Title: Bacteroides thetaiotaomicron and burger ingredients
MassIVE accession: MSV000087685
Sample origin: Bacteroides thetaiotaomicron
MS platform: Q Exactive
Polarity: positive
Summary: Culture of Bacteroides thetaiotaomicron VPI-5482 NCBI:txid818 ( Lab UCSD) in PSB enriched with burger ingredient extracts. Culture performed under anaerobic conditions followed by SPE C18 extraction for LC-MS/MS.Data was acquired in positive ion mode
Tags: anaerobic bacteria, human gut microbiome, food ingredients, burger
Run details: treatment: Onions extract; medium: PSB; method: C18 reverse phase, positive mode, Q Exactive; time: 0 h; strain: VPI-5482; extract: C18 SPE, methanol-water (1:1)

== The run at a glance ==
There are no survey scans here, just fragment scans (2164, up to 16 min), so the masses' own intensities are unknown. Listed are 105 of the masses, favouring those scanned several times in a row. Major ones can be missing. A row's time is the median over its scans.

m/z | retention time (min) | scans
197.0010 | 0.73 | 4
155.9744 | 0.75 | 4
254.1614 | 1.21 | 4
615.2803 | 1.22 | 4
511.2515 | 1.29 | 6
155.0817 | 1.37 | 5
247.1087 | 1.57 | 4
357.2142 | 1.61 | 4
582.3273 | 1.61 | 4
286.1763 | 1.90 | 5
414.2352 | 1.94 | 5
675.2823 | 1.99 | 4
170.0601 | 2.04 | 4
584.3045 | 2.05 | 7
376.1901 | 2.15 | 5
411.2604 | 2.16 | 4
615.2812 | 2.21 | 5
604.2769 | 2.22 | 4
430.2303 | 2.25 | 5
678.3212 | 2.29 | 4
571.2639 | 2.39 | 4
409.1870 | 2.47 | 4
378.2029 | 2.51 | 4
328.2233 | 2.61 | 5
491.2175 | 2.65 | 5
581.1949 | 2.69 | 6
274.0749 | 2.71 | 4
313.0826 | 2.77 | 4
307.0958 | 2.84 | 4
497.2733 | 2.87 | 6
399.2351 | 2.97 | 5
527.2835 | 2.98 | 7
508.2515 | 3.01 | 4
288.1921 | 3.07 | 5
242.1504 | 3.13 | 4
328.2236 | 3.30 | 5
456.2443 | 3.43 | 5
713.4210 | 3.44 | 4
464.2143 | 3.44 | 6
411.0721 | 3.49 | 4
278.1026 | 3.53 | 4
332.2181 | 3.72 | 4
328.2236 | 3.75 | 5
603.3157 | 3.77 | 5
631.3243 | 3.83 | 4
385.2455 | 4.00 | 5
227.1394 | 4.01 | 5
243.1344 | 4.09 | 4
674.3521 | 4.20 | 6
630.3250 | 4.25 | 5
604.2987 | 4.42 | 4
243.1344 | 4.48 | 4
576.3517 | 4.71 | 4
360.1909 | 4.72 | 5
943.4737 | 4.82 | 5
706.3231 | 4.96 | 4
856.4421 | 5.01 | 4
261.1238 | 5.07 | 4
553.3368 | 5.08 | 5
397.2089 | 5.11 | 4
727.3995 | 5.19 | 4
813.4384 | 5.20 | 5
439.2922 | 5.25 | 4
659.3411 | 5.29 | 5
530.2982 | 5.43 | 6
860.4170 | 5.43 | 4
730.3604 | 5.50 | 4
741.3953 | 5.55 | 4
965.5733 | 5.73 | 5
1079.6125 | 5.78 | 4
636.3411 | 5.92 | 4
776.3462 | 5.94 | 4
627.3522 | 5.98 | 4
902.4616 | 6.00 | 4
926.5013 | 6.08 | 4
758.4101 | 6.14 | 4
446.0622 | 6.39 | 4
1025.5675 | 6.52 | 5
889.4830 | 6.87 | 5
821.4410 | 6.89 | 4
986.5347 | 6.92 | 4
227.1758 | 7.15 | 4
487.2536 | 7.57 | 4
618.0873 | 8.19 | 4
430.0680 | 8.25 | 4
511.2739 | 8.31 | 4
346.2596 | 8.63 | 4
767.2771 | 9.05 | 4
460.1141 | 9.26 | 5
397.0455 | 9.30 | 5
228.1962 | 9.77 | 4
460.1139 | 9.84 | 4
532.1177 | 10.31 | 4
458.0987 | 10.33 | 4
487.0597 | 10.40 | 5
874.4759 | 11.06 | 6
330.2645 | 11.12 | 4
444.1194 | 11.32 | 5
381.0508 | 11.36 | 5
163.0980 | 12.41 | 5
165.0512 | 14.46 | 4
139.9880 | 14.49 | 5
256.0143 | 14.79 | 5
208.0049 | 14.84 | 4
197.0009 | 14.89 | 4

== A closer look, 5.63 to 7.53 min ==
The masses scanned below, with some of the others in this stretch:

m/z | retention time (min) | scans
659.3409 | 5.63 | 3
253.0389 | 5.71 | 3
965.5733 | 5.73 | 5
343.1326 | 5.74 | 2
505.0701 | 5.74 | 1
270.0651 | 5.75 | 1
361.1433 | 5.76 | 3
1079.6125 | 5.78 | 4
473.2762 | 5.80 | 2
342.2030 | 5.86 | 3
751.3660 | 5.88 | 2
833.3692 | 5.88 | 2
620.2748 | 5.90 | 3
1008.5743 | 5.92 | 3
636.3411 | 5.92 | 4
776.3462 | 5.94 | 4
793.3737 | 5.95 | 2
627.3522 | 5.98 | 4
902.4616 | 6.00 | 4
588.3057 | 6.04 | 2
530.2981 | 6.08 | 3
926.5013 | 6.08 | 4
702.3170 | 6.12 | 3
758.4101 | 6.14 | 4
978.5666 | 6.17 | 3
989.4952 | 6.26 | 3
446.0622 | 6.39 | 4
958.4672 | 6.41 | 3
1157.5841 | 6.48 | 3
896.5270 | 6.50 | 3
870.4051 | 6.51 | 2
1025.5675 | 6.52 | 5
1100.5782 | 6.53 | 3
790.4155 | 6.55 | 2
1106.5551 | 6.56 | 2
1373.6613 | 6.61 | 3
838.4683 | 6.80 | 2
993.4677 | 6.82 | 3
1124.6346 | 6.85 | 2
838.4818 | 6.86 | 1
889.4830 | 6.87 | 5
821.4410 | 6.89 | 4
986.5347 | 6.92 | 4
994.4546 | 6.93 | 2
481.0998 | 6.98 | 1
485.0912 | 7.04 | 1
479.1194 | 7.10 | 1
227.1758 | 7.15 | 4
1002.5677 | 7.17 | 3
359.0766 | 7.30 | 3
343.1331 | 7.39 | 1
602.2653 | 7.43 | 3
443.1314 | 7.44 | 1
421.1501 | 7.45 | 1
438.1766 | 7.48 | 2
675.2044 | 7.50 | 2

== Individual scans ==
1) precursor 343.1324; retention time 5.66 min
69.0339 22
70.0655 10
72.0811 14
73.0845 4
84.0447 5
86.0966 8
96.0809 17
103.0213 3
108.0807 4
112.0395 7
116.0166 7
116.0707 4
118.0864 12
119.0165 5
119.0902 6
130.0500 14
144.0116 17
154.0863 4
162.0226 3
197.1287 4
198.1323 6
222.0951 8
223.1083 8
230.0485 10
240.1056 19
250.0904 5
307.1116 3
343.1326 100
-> Best ion formula, uncertain: C15H23N2O5S+.
Annotated peaks:
  69.0339 C4H5O+
  70.0655 C4H8N+
  72.0811 C4H10N+
  84.0447 C4H6NO+
  86.0966 C5H12N+
  96.0809 C6H10N+
  103.0213 C4H7OS+
  108.0807 C7H10N+
  112.0395 C5H6NO2+
  116.0166 C4H6NOS+
  116.0707 C5H10NO2+
  118.0864 C5H12NO2+
  119.0165 C4H7O2S+
  130.0500 C5H8NO3+
  144.0116 C5H6NO2S+
  154.0863 C8H12NO2+
  162.0226 C5H8NO3S+
  197.1287 C10H17N2O2+
  198.1323 C11H20NS+
  222.0951 C12H16NOS+
  223.1083 C11H15N2O3+
  230.0485 C9H12NO4S+
  240.1056 C12H18NO2S+
  250.0904 C13H16NO2S+ (loss of C2H7NO3)
  307.1116 C15H19N2O3S+ (loss of 2 H2O)
  343.1326 precursor

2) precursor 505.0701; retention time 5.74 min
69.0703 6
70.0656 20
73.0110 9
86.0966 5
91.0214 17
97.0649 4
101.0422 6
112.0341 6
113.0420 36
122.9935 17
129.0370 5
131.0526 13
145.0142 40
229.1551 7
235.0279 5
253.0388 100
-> Possibly a dimer of the ion at 253.0388. By mass alone: 86.0966 C5H12N+, 70.0656 C4H8N+, 69.0703 C5H9+. Often a marker: 70.0656 (proline immonium); isomers are possible. Tentative formulas, best first: C17H21N4O10S2+, score 0.12.

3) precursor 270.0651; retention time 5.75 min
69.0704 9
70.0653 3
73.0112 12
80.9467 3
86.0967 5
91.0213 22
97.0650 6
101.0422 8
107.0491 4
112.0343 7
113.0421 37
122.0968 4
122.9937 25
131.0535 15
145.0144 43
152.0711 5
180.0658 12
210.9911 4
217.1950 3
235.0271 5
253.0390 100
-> Best ion formula, uncertain: C9H20NO2S3+.
Annotated peaks:
  69.0704 C5H9+
  73.0112 C3H5S+
  86.0967 C5H12N+
  91.0213 C3H7OS+
  97.0650 C6H9O+
  101.0422 C5H9S+
  107.0491 C7H7O+
  113.0421 C6H9S+
  122.9937 C3H7OS2+
  131.0535 C6H11OS+
  145.0144 C6H9S2+
  253.0390 C9H17O2S3+ (loss of NH3)

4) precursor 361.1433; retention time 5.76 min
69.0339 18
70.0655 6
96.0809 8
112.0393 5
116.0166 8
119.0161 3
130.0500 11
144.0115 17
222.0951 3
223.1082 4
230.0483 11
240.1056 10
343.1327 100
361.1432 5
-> Ion C15H25N2O6S+, likely [M+H]+ of C15H24N2O6S; structure open.
Annotated peaks:
  69.0339 C4H5O+
  70.0655 C4H8N+
  96.0809 C6H10N+
  112.0393 C5H6NO2+
  116.0166 C4H6NOS+
  130.0500 C5H8NO3+
  144.0115 C5H6NO2S+
  230.0483 C9H12NO4S+
  240.1056 C12H18NO2S+
  343.1327 C15H23N2O5S+ (loss of H2O)
  361.1432 precursor

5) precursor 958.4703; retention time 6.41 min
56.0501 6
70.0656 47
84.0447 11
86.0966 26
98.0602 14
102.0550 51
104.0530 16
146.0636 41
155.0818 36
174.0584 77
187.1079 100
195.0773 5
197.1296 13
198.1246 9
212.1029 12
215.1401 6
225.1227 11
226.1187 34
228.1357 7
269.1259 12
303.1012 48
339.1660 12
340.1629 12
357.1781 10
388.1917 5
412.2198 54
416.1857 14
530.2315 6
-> Best ion formula, uncertain: C48H64N9O12+. This ion alone may not settle the call.
Annotated peaks:
  56.0501 C3H6N+
  70.0656 C4H8N+
  84.0447 C4H6NO+
  86.0966 C5H12N+
  98.0602 C5H8NO+
  102.0550 C4H8NO2+
  155.0818 C7H11N2O2+
  187.1079 C8H15N2O3+
  195.0773 C9H11N2O3+
  197.1296 C10H17N2O2+
  198.1246 C9H16N3O2+
  212.1029 C9H14N3O3+
  215.1401 C10H19N2O3+
  226.1187 C10H16N3O3+
  269.1259 C12H13N8+

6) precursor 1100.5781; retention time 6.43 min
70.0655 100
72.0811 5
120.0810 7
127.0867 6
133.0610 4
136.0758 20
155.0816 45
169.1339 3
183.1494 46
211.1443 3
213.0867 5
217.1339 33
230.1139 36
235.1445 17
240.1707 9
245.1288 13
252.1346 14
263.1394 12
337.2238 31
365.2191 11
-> [M+H]+ of C55H77N11O13; a weak lead is CCC(C)C(NC(=O)C1CCCN1C(=O)CNC(=O)C1CCCN1C(=O)C(Cc1ccccc1)NC(=O)C1CCCN1C(=O)C(Cc1ccc(O)cc1)NC(=O)C(N)C(C)C)C(=O)N1CCCC1C(=O)NC(CC(N)=O)C(=O)O or something close to it.
Annotated peaks:
  70.0655 C4H8N+
  72.0811 C4H10N+
  120.0810 C8H10N+
  127.0867 C6H11N2O+
  136.0758 C8H10NO+
  155.0816 C7H11N2O2+
  183.1494 C10H19N2O+
  213.0867 C9H13N2O4+
  217.1339 C13H17N2O+
  230.1139 C9H16N3O4+
  235.1445 C13H19N2O2+
  240.1707 C12H22N3O2+
  245.1288 C14H17N2O2+
  252.1346 C12H18N3O3+
  263.1394 C14H19N2O3+
  337.2238 C17H29N4O3+

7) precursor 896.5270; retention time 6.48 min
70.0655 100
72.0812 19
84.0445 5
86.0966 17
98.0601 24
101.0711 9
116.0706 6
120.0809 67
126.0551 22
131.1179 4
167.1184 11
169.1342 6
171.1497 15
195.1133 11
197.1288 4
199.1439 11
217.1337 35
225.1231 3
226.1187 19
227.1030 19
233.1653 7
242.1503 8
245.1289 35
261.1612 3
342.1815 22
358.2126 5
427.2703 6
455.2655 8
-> Best ion formula, uncertain: C45H70N9O10+.
Annotated peaks:
  70.0655 C4H8N+
  72.0812 C4H10N+
  84.0445 C4H6NO+
  86.0966 C5H12N+
  98.0601 C5H8NO+
  101.0711 C4H9N2O+
  116.0706 C5H10NO2+
  120.0809 C8H10N+
  126.0551 C6H8NO2+
  131.1179 C6H15N2O+
  167.1184 C9H15N2O+
  169.1342 C9H17N2O+
  171.1497 C9H19N2O+
  195.1133 C10H15N2O2+
  197.1288 C10H17N2O2+
  199.1439 C10H19N2O2+
  217.1337 C13H17N2O+
  226.1187 C10H16N3O3+
  227.1030 C10H15N2O4+
  233.1653 C14H21N2O+
  242.1503 C11H20N3O3+
  245.1289 C14H17N2O2+
  342.1815 C19H24N3O3+
  358.2126 C20H28N3O3+

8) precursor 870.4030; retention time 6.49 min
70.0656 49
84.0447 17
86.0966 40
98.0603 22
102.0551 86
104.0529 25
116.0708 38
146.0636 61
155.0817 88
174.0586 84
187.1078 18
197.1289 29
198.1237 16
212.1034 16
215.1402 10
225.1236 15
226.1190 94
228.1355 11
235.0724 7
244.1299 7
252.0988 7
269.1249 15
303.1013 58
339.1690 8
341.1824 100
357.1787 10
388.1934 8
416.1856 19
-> Best ion formula, uncertain: C37H60N9O13S+. Likely class: Polypeptides.
Annotated peaks:
  70.0656 C4H8N+
  84.0447 C4H6NO+
  86.0966 C5H12N+
  98.0603 C5H8NO+
  102.0551 C4H8NO2+
  104.0529 C4H10NS+
  116.0708 C5H10NO2+
  146.0636 C6H12NOS+
  155.0817 C7H11N2O2+
  174.0586 C7H12NO2S+
  187.1078 C8H15N2O3+
  215.1402 C10H19N2O3+
  269.1249 C11H17N4O4+
  341.1824 C15H25N4O5+
  357.1787 C16H21N8O2+

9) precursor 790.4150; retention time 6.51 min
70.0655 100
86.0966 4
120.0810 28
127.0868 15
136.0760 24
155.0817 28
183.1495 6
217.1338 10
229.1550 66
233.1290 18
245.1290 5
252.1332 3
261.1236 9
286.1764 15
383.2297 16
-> [M+H]+ of C41H55N7O9; a weak lead is CCC(C)C(NC(=O)C1CCCN1C(=O)CNC(=O)C1CCCN1C(=O)C(Cc1ccccc1)NC(=O)C1CCCN1C(=O)C(N)Cc1ccc(O)cc1)C(=O)O or something close to it.
Annotated peaks:
  70.0655 C4H8N+
  120.0810 C8H10N+
  127.0868 C6H11N2O+
  136.0760 C8H10NO+
  155.0817 C7H11N2O2+
  183.1495 C10H19N2O+
  217.1338 C13H17N2O+
  229.1550 C11H21N2O3+
  233.1290 C13H17N2O2+
  245.1290 C14H17N2O2+
  261.1236 C14H17N2O3+
  286.1764 C13H24N3O4+
  383.2297 C18H31N4O5+

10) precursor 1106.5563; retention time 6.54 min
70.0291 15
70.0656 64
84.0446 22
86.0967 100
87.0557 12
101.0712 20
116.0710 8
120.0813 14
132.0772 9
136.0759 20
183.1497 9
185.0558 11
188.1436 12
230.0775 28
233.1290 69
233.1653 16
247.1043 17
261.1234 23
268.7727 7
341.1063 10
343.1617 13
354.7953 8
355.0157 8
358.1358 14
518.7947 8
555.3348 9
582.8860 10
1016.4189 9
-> Best ion formula, uncertain: C53H76N11O15+.
Annotated peaks:
  70.0291 C3H4NO+
  70.0656 C4H8N+
  84.0446 C4H6NO+
  86.0967 C5H12N+
  87.0557 C3H7N2O+
  101.0712 C4H9N2O+
  116.0710 C5H10NO2+
  120.0813 C8H10N+
  132.0772 C4H10N3O2+
  136.0759 C8H10NO+
  183.1497 C10H19N2O+
  185.0558 C7H9N2O4+
  188.1436 C13H18N+
  230.0775 C8H12N3O5+
  233.1290 C13H17N2O2+
  233.1653 C14H21N2O+
  247.1043 C8H15N4O5+
  261.1234 C14H17N2O3+
  343.1617 C14H23N4O6+

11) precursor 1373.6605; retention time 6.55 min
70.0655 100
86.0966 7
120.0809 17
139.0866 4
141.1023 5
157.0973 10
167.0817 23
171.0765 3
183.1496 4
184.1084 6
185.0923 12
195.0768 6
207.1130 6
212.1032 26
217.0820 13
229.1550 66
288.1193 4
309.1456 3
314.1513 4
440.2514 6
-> By mass alone: 167.0817 C8H11N2O2+, 157.0973 C7H13N2O2+, 120.0809 C8H10N+, 86.0966 C5H12N+, 70.0655 C4H8N+. Often a marker: 120.0809 (phenylalanine immonium), 70.0655 (proline immonium); isomers are possible.

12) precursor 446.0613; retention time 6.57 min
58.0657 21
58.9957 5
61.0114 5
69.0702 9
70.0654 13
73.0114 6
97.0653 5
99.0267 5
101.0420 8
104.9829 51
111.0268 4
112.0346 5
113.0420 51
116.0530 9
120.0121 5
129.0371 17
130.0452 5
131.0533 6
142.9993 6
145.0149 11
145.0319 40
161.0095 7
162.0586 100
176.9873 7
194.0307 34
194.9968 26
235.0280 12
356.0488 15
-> By mass alone: 97.0653 C6H9O+, 70.0654 C4H8N+, 69.0702 C5H9+, 58.0657 C3H8N+.

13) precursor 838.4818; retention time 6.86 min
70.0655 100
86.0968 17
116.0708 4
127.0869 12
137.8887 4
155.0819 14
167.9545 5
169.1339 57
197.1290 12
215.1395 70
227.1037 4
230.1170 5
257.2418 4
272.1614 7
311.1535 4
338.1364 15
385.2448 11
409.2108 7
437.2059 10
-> By mass alone: 169.1339 C9H17N2O+, 155.0819 C7H11N2O2+, 127.0869 C6H11N2O+, 86.0968 C5H12N+, 70.0655 C4H8N+. Often a marker: 86.0968 (leucine or isoleucine immonium), 70.0655 (proline immonium); isomers are possible.

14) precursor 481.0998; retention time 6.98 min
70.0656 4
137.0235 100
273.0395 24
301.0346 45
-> Ion C21H21O13+, likely [M+H]+ of C21H20O13; structure open. A better scan would help confirm this.
Annotated peaks:
  137.0235 C7H5O3+
  273.0395 C14H9O6+
  301.0346 C15H9O7+

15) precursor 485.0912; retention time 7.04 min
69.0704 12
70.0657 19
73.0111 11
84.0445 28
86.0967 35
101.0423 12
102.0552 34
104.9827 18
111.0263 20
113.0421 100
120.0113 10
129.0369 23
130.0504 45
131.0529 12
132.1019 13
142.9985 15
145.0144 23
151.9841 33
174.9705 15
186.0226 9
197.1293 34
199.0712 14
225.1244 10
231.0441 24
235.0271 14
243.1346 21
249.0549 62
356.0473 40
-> Neutral losses: C5H7NO3 to 356.0473. By mass alone: 132.1019 C6H14NO2+, 130.0504 C5H8NO3+, 102.0552 C4H8NO2+, 86.0967 C5H12N+, 84.0445 C4H6NO+, 70.0657 C4H8N+, 69.0704 C5H9+. Often a marker: 86.0967 (leucine or isoleucine immonium), 84.0445 (glutamate or glutamine fragment), 70.0657 (proline immonium); isomers are possible. Tentative formulas, best first: C16H25N2O11S2+, score 0.20.

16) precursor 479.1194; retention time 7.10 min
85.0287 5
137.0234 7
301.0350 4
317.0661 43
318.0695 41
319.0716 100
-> Ion formula C22H23O12+; adduct and structure open. Some main peaks are unassigned, so the spectrum may be mixed.

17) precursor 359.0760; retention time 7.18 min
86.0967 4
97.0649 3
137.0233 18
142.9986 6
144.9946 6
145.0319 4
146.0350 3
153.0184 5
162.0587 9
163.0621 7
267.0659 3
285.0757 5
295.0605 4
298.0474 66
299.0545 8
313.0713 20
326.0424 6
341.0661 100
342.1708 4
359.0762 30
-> Ion C18H15O8+, likely [M+H]+ of C18H14O8; structure open.
Annotated peaks:
  137.0233 C7H5O3+
  142.9986 C5H3O5+
  153.0184 C7H5O4+
  285.0757 C16H13O5+ (loss of C2H2O3)
  298.0474 C16H10O6+•
  299.0545 C16H11O6+ (loss of C2H4O2)
  313.0713 C17H13O6+ (loss of CH2O2)
  341.0661 C18H13O7+ (loss of H2O)
  359.0762 precursor

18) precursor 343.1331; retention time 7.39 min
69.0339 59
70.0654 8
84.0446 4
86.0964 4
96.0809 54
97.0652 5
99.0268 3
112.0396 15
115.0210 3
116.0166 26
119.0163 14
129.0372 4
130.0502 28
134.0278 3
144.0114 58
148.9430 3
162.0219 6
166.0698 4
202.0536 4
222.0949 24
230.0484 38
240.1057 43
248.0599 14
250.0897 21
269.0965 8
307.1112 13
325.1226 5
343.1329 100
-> Best ion formula, uncertain: C15H23N2O5S+.
Annotated peaks:
  69.0339 C4H5O+
  70.0654 C4H8N+
  84.0446 C4H6NO+
  86.0964 C5H12N+
  96.0809 C6H10N+
  97.0652 C6H9O+
  99.0268 C5H7S+
  112.0396 C5H6NO2+
  115.0210 C5H7OS+
  116.0166 C4H6NOS+
  119.0163 C4H7O2S+
  129.0372 C6H9OS+
  130.0502 C5H8NO3+
  134.0278 C4H8NO2S+
  144.0114 C5H6NO2S+
  162.0219 C5H8NO3S+
  202.0536 C8H12NO3S+
  222.0949 C12H16NOS+
  230.0484 C9H12NO4S+
  240.1057 C12H18NO2S+
  248.0599 C9H14NO5S+ (loss of C6H9N)
  250.0897 C13H16NO2S+ (loss of C2H7NO3)
  269.0965 C12H17N2O3S+ (loss of C3H6O2)
  307.1112 C15H19N2O3S+ (loss of 2 H2O)
  325.1226 C15H21N2O4S+ (loss of H2O)
  343.1329 precursor

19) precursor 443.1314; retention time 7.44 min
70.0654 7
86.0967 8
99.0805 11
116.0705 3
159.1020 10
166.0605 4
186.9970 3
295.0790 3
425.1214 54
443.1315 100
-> Neutral losses: H2O to 425.1214. By mass alone: 159.1020 C8H15O3+, 116.0705 C5H10NO2+, 99.0805 C6H11O+, 86.0967 C5H12N+, 70.0654 C4H8N+.

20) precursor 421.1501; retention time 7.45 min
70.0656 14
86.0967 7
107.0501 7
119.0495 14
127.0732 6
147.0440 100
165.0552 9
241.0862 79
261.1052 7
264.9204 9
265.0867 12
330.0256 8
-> Neutral losses: C6H12O6 to 241.0862. By mass alone: 86.0967 C5H12N+, 70.0656 C4H8N+.

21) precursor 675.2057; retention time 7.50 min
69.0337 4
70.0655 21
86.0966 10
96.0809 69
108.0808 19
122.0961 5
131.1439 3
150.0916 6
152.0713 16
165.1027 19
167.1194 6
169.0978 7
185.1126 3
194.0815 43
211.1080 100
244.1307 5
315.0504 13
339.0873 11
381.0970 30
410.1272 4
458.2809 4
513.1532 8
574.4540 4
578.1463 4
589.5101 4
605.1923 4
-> By mass alone: 169.0978 C8H13N2O2+, 165.1027 C9H13N2O+, 152.0713 C8H10NO2+, 150.0916 C9H12NO+, 108.0808 C7H10N+, 96.0809 C6H10N+, 86.0966 C5H12N+, 70.0655 C4H8N+. Often a marker: 70.0655 (proline immonium); isomers are possible.

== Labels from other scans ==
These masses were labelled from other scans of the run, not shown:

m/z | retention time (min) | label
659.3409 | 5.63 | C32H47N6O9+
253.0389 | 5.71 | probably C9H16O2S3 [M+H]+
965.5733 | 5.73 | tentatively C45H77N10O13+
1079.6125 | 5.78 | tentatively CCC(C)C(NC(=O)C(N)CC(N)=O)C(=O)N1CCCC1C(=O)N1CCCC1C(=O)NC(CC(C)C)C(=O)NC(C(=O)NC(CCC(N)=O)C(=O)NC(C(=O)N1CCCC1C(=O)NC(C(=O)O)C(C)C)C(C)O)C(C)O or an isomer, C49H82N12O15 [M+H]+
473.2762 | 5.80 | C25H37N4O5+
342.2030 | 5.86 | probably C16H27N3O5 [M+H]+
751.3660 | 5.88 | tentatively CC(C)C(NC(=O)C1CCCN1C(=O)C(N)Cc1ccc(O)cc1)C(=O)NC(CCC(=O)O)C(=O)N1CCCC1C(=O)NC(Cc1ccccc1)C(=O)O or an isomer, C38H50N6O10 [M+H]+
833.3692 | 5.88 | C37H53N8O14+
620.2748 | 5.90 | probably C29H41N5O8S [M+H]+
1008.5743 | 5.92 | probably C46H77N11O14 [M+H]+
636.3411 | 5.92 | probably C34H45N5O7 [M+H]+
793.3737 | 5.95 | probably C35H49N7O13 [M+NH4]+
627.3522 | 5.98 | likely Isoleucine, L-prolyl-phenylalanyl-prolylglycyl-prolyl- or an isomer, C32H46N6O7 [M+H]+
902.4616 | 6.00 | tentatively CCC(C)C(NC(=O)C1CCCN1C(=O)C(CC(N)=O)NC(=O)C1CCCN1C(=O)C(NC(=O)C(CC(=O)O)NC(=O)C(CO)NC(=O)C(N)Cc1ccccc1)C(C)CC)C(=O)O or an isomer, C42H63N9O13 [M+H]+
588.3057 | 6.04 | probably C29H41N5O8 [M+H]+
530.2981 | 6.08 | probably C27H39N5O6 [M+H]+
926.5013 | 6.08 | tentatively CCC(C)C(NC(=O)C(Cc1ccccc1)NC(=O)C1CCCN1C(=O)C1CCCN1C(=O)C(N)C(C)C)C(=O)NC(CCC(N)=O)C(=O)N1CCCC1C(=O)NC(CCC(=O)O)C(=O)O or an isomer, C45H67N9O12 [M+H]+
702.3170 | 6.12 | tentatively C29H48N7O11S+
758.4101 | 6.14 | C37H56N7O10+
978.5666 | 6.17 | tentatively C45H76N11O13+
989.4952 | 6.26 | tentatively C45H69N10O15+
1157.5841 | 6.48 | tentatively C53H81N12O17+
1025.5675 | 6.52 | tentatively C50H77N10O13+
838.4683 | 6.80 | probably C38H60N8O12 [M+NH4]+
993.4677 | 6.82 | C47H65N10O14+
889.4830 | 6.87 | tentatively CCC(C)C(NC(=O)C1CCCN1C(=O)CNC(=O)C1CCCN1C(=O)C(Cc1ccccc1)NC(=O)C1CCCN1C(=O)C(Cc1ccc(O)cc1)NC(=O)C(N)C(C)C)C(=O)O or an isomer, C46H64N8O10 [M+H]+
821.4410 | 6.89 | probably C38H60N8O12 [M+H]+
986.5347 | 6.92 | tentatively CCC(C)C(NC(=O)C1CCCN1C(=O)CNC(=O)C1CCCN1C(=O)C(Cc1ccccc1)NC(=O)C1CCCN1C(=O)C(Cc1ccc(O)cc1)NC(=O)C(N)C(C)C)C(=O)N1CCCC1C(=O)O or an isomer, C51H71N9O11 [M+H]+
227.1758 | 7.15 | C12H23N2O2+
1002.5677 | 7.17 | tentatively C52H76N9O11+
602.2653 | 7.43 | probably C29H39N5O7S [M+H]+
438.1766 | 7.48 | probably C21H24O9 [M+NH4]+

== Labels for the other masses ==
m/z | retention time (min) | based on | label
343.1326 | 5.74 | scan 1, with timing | probably [M+H-H2O]+ of the molecule that gives 361.1433 (C15H24N2O6S)
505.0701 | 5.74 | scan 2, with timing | probably [2M+H]+ of the molecule that gives 253.0389 (C9H16O2S3)
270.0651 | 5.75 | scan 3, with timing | probably [M+NH4]+ of the molecule that gives 253.0389 (C9H16O2S3)
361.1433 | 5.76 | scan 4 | probably C15H24N2O6S [M+H]+
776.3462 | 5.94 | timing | probably [M+H]+ of the molecule that gives 793.3737 (C35H49N7O13)
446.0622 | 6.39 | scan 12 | unknown
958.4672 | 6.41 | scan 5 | tentatively C48H64N9O12+
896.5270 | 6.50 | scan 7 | tentatively C45H70N9O10+
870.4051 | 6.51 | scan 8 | tentatively C37H60N9O13S+
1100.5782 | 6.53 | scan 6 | tentatively CCC(C)C(NC(=O)C1CCCN1C(=O)CNC(=O)C1CCCN1C(=O)C(Cc1ccccc1)NC(=O)C1CCCN1C(=O)C(Cc1ccc(O)cc1)NC(=O)C(N)C(C)C)C(=O)N1CCCC1C(=O)NC(CC(N)=O)C(=O)O or an isomer, C55H77N11O13 [M+H]+
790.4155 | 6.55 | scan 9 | tentatively CCC(C)C(NC(=O)C1CCCN1C(=O)CNC(=O)C1CCCN1C(=O)C(Cc1ccccc1)NC(=O)C1CCCN1C(=O)C(N)Cc1ccc(O)cc1)C(=O)O or an isomer, C41H55N7O9 [M+H]+
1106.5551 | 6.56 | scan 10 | tentatively C53H76N11O15+
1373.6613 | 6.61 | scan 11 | unknown
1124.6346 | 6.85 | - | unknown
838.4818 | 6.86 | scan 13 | unknown
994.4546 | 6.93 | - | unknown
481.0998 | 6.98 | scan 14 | probably C21H20O13 [M+H]+
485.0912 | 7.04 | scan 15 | unknown
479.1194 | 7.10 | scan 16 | probably C22H23O12+ (the spectrum may be mixed)
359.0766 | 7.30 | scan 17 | probably C18H14O8 [M+H]+
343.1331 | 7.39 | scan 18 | tentatively C15H23N2O5S+
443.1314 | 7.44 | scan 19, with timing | probably [M+Na]+ of the molecule that gives 438.1766 (C21H24O9)
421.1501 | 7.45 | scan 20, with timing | probably [M+H]+ of the molecule that gives 438.1766 (C21H24O9)
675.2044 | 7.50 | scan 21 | unknown

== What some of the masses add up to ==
- At 5.71 min, 3 masses probably come from one molecule, C9H16O2S3: 253.0389 [M+H]+, 270.0651 [M+NH4]+ and 505.0701 [2M+H]+.
- At 5.76 min, 2 masses probably come from one molecule, C15H24N2O6S: 361.1433 [M+H]+ and 343.1326 [M+H-H2O]+.
- At 5.95 min, 2 masses probably come from one molecule, C35H49N7O13: 793.3737 [M+NH4]+ and 776.3462 [M+H]+.
- At 7.48 min, 3 masses probably come from one molecule, C21H24O9: 438.1766 [M+NH4]+, 421.1501 [M+H]+ and 443.1314 [M+Na]+.